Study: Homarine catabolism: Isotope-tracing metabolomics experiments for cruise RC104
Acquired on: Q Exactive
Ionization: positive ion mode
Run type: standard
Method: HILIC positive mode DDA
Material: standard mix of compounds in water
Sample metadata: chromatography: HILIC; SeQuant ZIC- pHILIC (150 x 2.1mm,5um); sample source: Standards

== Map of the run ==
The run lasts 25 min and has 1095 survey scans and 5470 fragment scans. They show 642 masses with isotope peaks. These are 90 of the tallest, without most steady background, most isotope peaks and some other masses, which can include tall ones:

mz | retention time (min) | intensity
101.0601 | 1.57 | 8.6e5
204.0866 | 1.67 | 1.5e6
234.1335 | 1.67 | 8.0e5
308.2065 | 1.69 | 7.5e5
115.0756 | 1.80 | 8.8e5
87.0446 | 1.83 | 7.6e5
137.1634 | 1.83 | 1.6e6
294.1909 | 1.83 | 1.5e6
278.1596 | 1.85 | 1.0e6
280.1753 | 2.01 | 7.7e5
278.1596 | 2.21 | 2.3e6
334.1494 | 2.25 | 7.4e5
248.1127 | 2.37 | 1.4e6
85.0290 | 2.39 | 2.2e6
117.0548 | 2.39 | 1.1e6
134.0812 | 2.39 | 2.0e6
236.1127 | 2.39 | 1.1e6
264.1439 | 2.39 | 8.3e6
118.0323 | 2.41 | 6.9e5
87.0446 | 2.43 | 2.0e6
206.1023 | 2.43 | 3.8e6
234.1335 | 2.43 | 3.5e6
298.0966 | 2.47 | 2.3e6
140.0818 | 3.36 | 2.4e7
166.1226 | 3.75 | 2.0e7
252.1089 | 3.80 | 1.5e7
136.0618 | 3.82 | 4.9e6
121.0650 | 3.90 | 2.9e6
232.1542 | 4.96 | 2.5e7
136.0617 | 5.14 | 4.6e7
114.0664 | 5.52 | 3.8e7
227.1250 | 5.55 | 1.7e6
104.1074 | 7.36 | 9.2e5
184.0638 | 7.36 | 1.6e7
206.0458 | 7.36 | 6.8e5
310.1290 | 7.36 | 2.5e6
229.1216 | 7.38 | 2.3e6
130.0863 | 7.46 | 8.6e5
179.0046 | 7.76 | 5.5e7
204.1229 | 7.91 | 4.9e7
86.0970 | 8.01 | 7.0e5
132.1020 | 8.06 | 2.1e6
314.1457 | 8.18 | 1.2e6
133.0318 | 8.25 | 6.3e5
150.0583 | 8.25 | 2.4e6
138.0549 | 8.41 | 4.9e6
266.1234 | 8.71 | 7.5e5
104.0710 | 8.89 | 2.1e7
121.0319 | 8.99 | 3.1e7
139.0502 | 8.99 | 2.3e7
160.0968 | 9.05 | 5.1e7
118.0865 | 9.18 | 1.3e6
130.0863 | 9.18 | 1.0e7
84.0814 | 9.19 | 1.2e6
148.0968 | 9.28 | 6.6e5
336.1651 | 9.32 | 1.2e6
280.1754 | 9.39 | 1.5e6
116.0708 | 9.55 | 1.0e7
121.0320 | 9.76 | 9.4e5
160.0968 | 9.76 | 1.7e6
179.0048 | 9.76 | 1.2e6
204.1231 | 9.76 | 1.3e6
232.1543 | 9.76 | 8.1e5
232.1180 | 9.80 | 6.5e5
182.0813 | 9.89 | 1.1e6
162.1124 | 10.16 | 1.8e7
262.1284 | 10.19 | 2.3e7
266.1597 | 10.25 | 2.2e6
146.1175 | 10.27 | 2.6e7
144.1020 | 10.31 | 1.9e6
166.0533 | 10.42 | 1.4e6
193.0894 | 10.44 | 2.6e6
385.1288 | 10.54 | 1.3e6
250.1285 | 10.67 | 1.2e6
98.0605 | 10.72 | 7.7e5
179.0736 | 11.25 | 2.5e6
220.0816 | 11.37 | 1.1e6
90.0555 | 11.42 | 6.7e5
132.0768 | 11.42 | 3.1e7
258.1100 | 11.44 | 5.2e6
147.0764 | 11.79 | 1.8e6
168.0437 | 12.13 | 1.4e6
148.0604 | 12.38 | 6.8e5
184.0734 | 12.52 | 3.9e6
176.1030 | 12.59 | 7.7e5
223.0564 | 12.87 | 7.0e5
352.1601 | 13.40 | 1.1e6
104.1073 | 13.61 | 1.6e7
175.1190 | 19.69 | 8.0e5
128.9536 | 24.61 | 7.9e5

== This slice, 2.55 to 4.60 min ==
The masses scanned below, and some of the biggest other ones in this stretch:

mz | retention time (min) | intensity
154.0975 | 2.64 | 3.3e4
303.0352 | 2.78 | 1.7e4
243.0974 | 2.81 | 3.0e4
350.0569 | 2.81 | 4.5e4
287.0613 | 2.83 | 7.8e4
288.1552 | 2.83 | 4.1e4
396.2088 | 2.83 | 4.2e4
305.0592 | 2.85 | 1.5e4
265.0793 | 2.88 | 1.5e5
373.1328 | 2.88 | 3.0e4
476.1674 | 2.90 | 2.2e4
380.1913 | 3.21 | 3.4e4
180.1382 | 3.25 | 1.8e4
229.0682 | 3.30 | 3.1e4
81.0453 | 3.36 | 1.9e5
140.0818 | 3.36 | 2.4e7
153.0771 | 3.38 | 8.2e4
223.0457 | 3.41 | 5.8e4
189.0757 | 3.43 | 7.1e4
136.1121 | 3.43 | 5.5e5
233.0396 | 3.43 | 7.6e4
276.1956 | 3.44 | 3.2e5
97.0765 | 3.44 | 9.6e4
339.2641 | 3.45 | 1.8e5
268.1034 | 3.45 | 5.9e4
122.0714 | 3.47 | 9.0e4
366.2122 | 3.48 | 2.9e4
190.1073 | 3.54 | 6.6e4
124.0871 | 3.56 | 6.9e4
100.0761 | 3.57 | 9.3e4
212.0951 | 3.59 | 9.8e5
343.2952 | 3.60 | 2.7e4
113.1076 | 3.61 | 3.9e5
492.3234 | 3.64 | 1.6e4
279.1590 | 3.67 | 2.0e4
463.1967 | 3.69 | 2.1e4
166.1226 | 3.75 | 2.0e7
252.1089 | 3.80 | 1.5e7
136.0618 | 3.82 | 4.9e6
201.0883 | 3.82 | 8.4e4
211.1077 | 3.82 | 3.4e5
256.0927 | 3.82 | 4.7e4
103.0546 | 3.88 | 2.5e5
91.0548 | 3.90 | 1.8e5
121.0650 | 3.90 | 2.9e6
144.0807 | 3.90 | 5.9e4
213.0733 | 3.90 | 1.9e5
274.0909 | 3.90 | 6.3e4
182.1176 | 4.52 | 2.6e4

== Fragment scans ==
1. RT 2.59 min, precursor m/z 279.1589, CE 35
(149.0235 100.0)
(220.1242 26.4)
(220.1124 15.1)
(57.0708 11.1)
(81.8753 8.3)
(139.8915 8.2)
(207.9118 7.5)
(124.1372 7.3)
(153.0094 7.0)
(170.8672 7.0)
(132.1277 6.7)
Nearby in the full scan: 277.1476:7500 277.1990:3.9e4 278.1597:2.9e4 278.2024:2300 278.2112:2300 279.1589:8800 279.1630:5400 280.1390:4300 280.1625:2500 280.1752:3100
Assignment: Ion C16H23O4+, likely [M+H]+ of C16H22O4; structure open. Estimated probability 0.72. Likely class: Benzene and substituted derivatives.
Peaks:
  149.0235 = C8H5O3+
  57.0708 = C4H9+

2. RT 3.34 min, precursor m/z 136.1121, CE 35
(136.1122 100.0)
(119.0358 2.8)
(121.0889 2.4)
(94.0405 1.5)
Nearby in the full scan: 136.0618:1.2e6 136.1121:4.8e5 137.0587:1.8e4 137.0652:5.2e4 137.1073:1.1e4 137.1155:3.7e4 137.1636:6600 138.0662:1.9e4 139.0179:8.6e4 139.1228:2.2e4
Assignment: Tentative composition C9H14N+. The spectrum may be mixed.

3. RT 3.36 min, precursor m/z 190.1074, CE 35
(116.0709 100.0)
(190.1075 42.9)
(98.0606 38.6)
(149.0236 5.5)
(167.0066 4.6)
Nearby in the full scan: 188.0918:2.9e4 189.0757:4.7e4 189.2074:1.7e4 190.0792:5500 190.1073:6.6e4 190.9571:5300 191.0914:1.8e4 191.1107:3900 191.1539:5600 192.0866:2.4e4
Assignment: Ion formula C8H16NO4+; adduct and structure open. Estimated probability 1.00. Likely class: Carboxylic acids and derivatives.
Peaks:
  190.1075 = C8H16NO4+ (precursor)
  116.0709 = C5H10NO2+ (loss of C3H6O2)
  98.0606 = C5H8NO+ (loss of C3H8O3)

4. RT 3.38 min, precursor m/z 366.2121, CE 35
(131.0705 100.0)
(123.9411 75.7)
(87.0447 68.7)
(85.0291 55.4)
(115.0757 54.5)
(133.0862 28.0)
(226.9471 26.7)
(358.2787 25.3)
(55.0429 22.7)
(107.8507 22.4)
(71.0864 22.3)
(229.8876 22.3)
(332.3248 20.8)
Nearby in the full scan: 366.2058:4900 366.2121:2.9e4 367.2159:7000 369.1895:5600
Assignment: Ion C16H32NO8+, likely [M+NH4]+ of C16H28O8; structure open. Estimated probability 0.76.
Peaks:
  133.0862 = C6H13O3+
  131.0705 = C6H11O3+
  115.0757 = C6H11O2+
  87.0447 = C4H7O2+
  85.0291 = C4H5O2+
  71.0864 = C5H11+

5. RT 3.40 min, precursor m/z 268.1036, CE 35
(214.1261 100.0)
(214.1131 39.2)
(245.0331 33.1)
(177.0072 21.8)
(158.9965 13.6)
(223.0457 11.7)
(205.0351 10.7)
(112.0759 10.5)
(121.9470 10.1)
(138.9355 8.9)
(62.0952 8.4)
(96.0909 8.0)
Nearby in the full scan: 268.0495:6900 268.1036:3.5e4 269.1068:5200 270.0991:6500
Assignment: Losses from the precursor: C2H7N to 223.0457.

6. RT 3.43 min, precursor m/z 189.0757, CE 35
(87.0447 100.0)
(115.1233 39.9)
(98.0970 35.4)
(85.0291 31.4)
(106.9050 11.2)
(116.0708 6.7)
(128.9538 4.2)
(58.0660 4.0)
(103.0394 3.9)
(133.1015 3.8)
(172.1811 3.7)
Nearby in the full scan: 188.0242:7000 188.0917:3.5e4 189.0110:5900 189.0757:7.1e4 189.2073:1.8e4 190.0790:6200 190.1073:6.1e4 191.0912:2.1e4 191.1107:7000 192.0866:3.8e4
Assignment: Ion formula C8H13O5+; adduct and structure open. Estimated probability 0.94.
Peaks:
  87.0447 = C4H7O2+
  85.0291 = C4H5O2+
Chance of each structure for C8H12O5 [M+H]+:
  4-(3-oxobutanoyloxy)butanoic acid, CC(=O)CC(=O)OCCCC(=O)O (in silico), p=7%
  2-acetyloxyethyl 3-oxobutanoate, CC(=O)CC(=O)OCCOC(C)=O, p=4%
  none of these, p=89%

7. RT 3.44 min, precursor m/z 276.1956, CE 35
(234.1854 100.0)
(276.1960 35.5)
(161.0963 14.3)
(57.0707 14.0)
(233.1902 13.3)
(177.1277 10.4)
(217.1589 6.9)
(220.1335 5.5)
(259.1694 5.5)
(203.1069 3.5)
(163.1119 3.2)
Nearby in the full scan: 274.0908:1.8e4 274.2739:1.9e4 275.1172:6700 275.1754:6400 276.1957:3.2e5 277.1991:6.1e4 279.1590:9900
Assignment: Ion formula C17H26NO2+; adduct and structure open. Estimated probability 0.99.
Peaks:
  276.1960 = C17H26NO2+ (precursor)
  259.1694 = C17H23O2+ (loss of NH3)
  234.1854 = C15H24NO+ (loss of C2H2O)
  233.1902 = C16H25O+ (loss of HNCO)
  220.1335 = C13H18NO2+ (loss of C4H8)
  217.1589 = C15H21O+ (loss of C2H5NO)
  177.1277 = C12H17O+ (loss of C5H9NO)
  161.0963 = C11H13O+
  57.0707 = C4H9+

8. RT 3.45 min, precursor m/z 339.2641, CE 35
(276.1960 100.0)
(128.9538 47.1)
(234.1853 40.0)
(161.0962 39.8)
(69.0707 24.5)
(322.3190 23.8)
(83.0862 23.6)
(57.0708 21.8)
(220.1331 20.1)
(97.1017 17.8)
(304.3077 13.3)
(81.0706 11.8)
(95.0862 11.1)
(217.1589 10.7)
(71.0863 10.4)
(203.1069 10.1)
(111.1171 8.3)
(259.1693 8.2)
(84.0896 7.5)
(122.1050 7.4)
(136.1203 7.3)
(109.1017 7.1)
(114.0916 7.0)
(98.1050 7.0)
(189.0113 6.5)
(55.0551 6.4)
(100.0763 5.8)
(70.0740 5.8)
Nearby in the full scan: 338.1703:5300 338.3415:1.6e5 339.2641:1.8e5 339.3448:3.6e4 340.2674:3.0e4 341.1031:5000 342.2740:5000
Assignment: Small ions: 161.0962 C11H13O+, 114.0916 C6H12NO+, 111.1171 C8H15+, 109.1017 C8H13+, 100.0763 C5H10NO+, 97.1017 C7H13+, 95.0862 C7H11+, 83.0862 C6H11+, 81.0706 C6H9+.

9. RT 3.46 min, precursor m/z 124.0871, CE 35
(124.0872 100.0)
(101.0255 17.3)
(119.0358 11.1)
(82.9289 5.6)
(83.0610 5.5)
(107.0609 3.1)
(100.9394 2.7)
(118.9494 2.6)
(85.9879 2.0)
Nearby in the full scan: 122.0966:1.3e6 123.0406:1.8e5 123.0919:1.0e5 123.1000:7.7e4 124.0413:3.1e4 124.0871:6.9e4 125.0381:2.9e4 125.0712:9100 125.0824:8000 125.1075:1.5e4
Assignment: Losses from the precursor: NH3 to 107.0609. Small ions: 107.0609 C6H7N2+, 83.0610 C4H7N2+.

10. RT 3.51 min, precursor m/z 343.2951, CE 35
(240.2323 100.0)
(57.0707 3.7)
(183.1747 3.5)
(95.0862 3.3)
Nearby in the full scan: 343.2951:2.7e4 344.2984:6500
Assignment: C19H38N2O3, seen as [M+H]+. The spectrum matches Lauramidopropyl betaine, CCCCCCCCCCCC(=O)NCCC[N+](C)(C)CC(=O)[O-] (MSI level 2). The spectrum does not place double bonds or branches. Class: Carboxylic acids and derivatives.
Peaks:
  240.2323 = C15H30NO+
  183.1747 = C12H23O+
  95.0862 = C7H11+
  57.0707 = C4H9+

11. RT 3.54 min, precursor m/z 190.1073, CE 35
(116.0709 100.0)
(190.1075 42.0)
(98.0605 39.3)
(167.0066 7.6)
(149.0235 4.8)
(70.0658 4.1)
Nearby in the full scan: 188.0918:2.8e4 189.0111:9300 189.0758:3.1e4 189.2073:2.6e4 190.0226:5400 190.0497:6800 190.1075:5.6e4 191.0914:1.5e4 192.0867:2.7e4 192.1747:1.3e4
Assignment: Ion formula C8H16NO4+; adduct and structure open. Estimated probability 1.00. Likely class: Carboxylic acids and derivatives.
Peaks:
  190.1075 = C8H16NO4+ (precursor)
  116.0709 = C5H10NO2+ (loss of C3H6O2)
  98.0605 = C5H8NO+ (loss of C3H8O3)
  70.0658 = C4H8N+

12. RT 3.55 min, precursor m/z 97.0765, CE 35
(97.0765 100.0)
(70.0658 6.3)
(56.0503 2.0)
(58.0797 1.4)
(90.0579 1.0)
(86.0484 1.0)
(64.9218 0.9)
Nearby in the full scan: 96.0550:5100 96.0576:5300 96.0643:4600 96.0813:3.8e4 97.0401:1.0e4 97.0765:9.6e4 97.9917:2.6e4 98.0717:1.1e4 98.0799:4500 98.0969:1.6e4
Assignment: Losses from the precursor: HCN to 70.0658. Small ions: 70.0658 C4H8N+.

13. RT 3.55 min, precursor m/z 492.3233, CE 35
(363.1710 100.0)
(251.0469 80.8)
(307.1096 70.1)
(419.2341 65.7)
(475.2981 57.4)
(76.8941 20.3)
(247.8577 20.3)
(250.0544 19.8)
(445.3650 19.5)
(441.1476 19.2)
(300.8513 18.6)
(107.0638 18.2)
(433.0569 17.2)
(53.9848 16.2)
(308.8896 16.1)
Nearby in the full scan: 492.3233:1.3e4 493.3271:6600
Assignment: Ion formula C28H47NO4P+; adduct and structure open. A better scan would help confirm this.

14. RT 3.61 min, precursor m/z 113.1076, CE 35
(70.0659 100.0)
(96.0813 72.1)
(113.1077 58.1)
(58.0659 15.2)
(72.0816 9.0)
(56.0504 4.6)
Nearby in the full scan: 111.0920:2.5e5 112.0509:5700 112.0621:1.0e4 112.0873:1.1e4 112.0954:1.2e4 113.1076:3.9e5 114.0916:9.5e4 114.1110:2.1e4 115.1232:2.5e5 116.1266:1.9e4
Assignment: Ion C6H13N2+, likely [M+H]+ of C6H12N2; structure open. Estimated probability 0.96.
Peaks:
  113.1077 = C6H13N2+ (precursor)
  96.0813 = C6H10N+ (loss of NH3)
  72.0816 = C4H10N+ (loss of C2H3N)
  70.0659 = C4H8N+ (loss of C2H5N)
  58.0659 = C3H8N+ (loss of C3H5N)
  56.0504 = C3H6N+ (loss of C3H7N)

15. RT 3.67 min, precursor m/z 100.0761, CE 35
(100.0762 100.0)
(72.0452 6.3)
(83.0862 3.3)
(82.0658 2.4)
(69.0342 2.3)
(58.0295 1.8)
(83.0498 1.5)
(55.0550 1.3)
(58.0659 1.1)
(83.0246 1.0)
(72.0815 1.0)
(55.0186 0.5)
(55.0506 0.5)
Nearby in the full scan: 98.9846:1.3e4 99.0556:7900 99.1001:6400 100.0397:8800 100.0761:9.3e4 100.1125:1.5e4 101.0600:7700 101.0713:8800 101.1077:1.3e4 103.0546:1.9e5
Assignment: Ion C5H10NO+, likely [M+H]+ of C5H9NO; structure open. Estimated probability 0.87.
Peaks:
  100.0762 = C5H10NO+ (precursor)
  83.0498 = C5H7O+ (loss of NH3)
  82.0658 = C5H8N+ (loss of H2O)
  72.0815 = C4H10N+ (loss of CO)
  72.0452 = C3H6NO+ (loss of C2H4)
  69.0342 = C4H5O+ (loss of CH5N)
  58.0659 = C3H8N+ (loss of C2H2O)
  58.0295 = C2H4NO+ (loss of C3H6)
  55.0550 = C4H7+ (loss of CH3NO)
  55.0186 = C3H3O+ (loss of C2H7N)
Chance of each structure for C5H9NO [M+H]+:
  Butyl isocyanate, CCCCN=C=O, p=17%
  4-ethylazetidin-2-one, CCC1CC(=O)N1, p=7%
  none of these, p=76%

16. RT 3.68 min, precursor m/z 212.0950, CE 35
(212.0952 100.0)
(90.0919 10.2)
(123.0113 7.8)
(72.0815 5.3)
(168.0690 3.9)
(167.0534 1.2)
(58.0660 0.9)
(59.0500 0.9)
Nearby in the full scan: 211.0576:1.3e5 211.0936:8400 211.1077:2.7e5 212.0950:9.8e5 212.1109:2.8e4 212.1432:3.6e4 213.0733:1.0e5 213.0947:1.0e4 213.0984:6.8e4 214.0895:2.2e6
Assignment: Ion formula C7H18NO4S+; adduct and structure open. Estimated probability 1.00. Likely class: Organic sulfonic acids and derivatives.
Peaks:
  212.0952 = C7H18NO4S+ (precursor)
  168.0690 = C5H14NO3S+ (loss of C2H4O)
  123.0113 = C3H7O3S+ (loss of C4H11NO)
  90.0919 = C4H12NO+
  72.0815 = C4H10N+
  59.0500 = C3H7O+
  58.0660 = C3H8N+

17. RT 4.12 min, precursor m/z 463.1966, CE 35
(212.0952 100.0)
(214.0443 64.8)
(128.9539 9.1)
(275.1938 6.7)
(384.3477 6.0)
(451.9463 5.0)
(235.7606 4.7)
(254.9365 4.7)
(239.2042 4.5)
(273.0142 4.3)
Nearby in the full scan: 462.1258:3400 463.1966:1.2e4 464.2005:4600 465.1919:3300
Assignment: Formula candidates: C25H30ClF2N2O2+, score 0.42.

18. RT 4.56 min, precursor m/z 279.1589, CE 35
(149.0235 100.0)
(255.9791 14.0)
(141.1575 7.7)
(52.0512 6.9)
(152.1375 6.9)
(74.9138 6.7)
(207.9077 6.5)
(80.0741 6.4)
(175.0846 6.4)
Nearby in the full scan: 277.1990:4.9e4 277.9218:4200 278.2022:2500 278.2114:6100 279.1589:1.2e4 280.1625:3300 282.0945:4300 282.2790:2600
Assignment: Ion C16H23O4+, likely [M+H]+ of C16H22O4; structure open. Estimated probability 0.70. Likely class: Benzene and substituted derivatives.
Peaks:
  149.0235 = C8H5O3+
Chance of each structure for C16H22O4 [M+H]+:
  Octyl hydrogen phthalate, CCCCCCCCOC(=O)c1ccccc1C(=O)O, p=18%
  Diisobutyl phthalate, CC(C)COC(=O)c1ccccc1C(=O)OCC(C)C, p=5%
  Dibutyl phthalate, CCCCOC(=O)c1ccccc1C(=O)OCCCC, p=4%
  none of these, p=73%

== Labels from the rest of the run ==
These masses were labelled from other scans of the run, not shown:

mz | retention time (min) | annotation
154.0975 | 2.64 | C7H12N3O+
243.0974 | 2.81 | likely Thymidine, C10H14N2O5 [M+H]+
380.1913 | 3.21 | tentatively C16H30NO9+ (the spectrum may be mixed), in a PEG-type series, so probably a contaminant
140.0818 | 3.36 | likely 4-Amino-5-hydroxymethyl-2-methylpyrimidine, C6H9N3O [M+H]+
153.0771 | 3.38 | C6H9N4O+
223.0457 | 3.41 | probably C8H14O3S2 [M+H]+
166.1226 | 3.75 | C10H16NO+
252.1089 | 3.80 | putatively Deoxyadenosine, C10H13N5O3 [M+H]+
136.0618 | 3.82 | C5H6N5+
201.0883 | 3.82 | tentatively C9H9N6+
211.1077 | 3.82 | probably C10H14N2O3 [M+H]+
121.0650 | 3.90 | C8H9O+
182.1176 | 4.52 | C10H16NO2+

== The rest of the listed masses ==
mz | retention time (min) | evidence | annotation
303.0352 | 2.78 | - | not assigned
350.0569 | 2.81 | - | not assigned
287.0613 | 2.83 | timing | probably [M+2Na-H]+ of the molecule that gives 243.0974 (likely Thymidine)
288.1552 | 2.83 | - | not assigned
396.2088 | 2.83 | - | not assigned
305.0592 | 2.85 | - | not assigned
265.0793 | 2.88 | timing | probably [M+Na]+ of the molecule that gives 243.0974 (likely Thymidine)
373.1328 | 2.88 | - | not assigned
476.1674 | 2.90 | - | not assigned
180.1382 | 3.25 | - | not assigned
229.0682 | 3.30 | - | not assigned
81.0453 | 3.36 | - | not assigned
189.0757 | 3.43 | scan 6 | C8H13O5+
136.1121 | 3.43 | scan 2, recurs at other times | tentatively C9H14N+ (the spectrum may be mixed) (perhaps background, or a peak's tail)
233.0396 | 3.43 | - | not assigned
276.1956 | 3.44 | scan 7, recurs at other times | C17H26NO2+ (perhaps background, or a peak's tail)
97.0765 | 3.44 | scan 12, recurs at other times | not assigned (perhaps background, or a peak's tail)
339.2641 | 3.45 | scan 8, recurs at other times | not assigned (perhaps background, or a peak's tail)
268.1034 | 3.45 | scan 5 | not assigned
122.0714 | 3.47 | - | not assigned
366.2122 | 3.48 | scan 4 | probably C16H28O8 [M+NH4]+
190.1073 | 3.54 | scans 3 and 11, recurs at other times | C8H16NO4+ (perhaps background, or a peak's tail)
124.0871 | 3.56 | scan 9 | not assigned
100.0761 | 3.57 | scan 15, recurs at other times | probably C5H9NO [M+H]+ (perhaps background, or a peak's tail)
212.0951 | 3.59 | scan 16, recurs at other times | C7H18NO4S+ (perhaps background, or a peak's tail)
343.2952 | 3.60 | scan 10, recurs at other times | putatively Lauramidopropyl betaine or an isomer, C19H38N2O3 [M+H]+, usually a lab contaminant (perhaps background, or a peak's tail)
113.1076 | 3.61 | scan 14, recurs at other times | probably C6H12N2 [M+H]+ (perhaps background, or a peak's tail)
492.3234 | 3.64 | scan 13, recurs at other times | probably C28H47NO4P+ (perhaps background, or a peak's tail)
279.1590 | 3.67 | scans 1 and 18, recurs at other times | probably C16H22O4 [M+H]+ (perhaps background, or a peak's tail)
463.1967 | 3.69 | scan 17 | not assigned
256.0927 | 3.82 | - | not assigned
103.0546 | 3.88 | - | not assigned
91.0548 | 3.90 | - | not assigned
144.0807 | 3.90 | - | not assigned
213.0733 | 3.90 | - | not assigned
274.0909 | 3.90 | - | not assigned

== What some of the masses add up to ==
- At 2.81 min, 3 masses probably come from one molecule, likely Thymidine (C10H14N2O5): 243.0974 [M+H]+, 265.0793 [M+Na]+ and 287.0613 [M+2Na-H]+.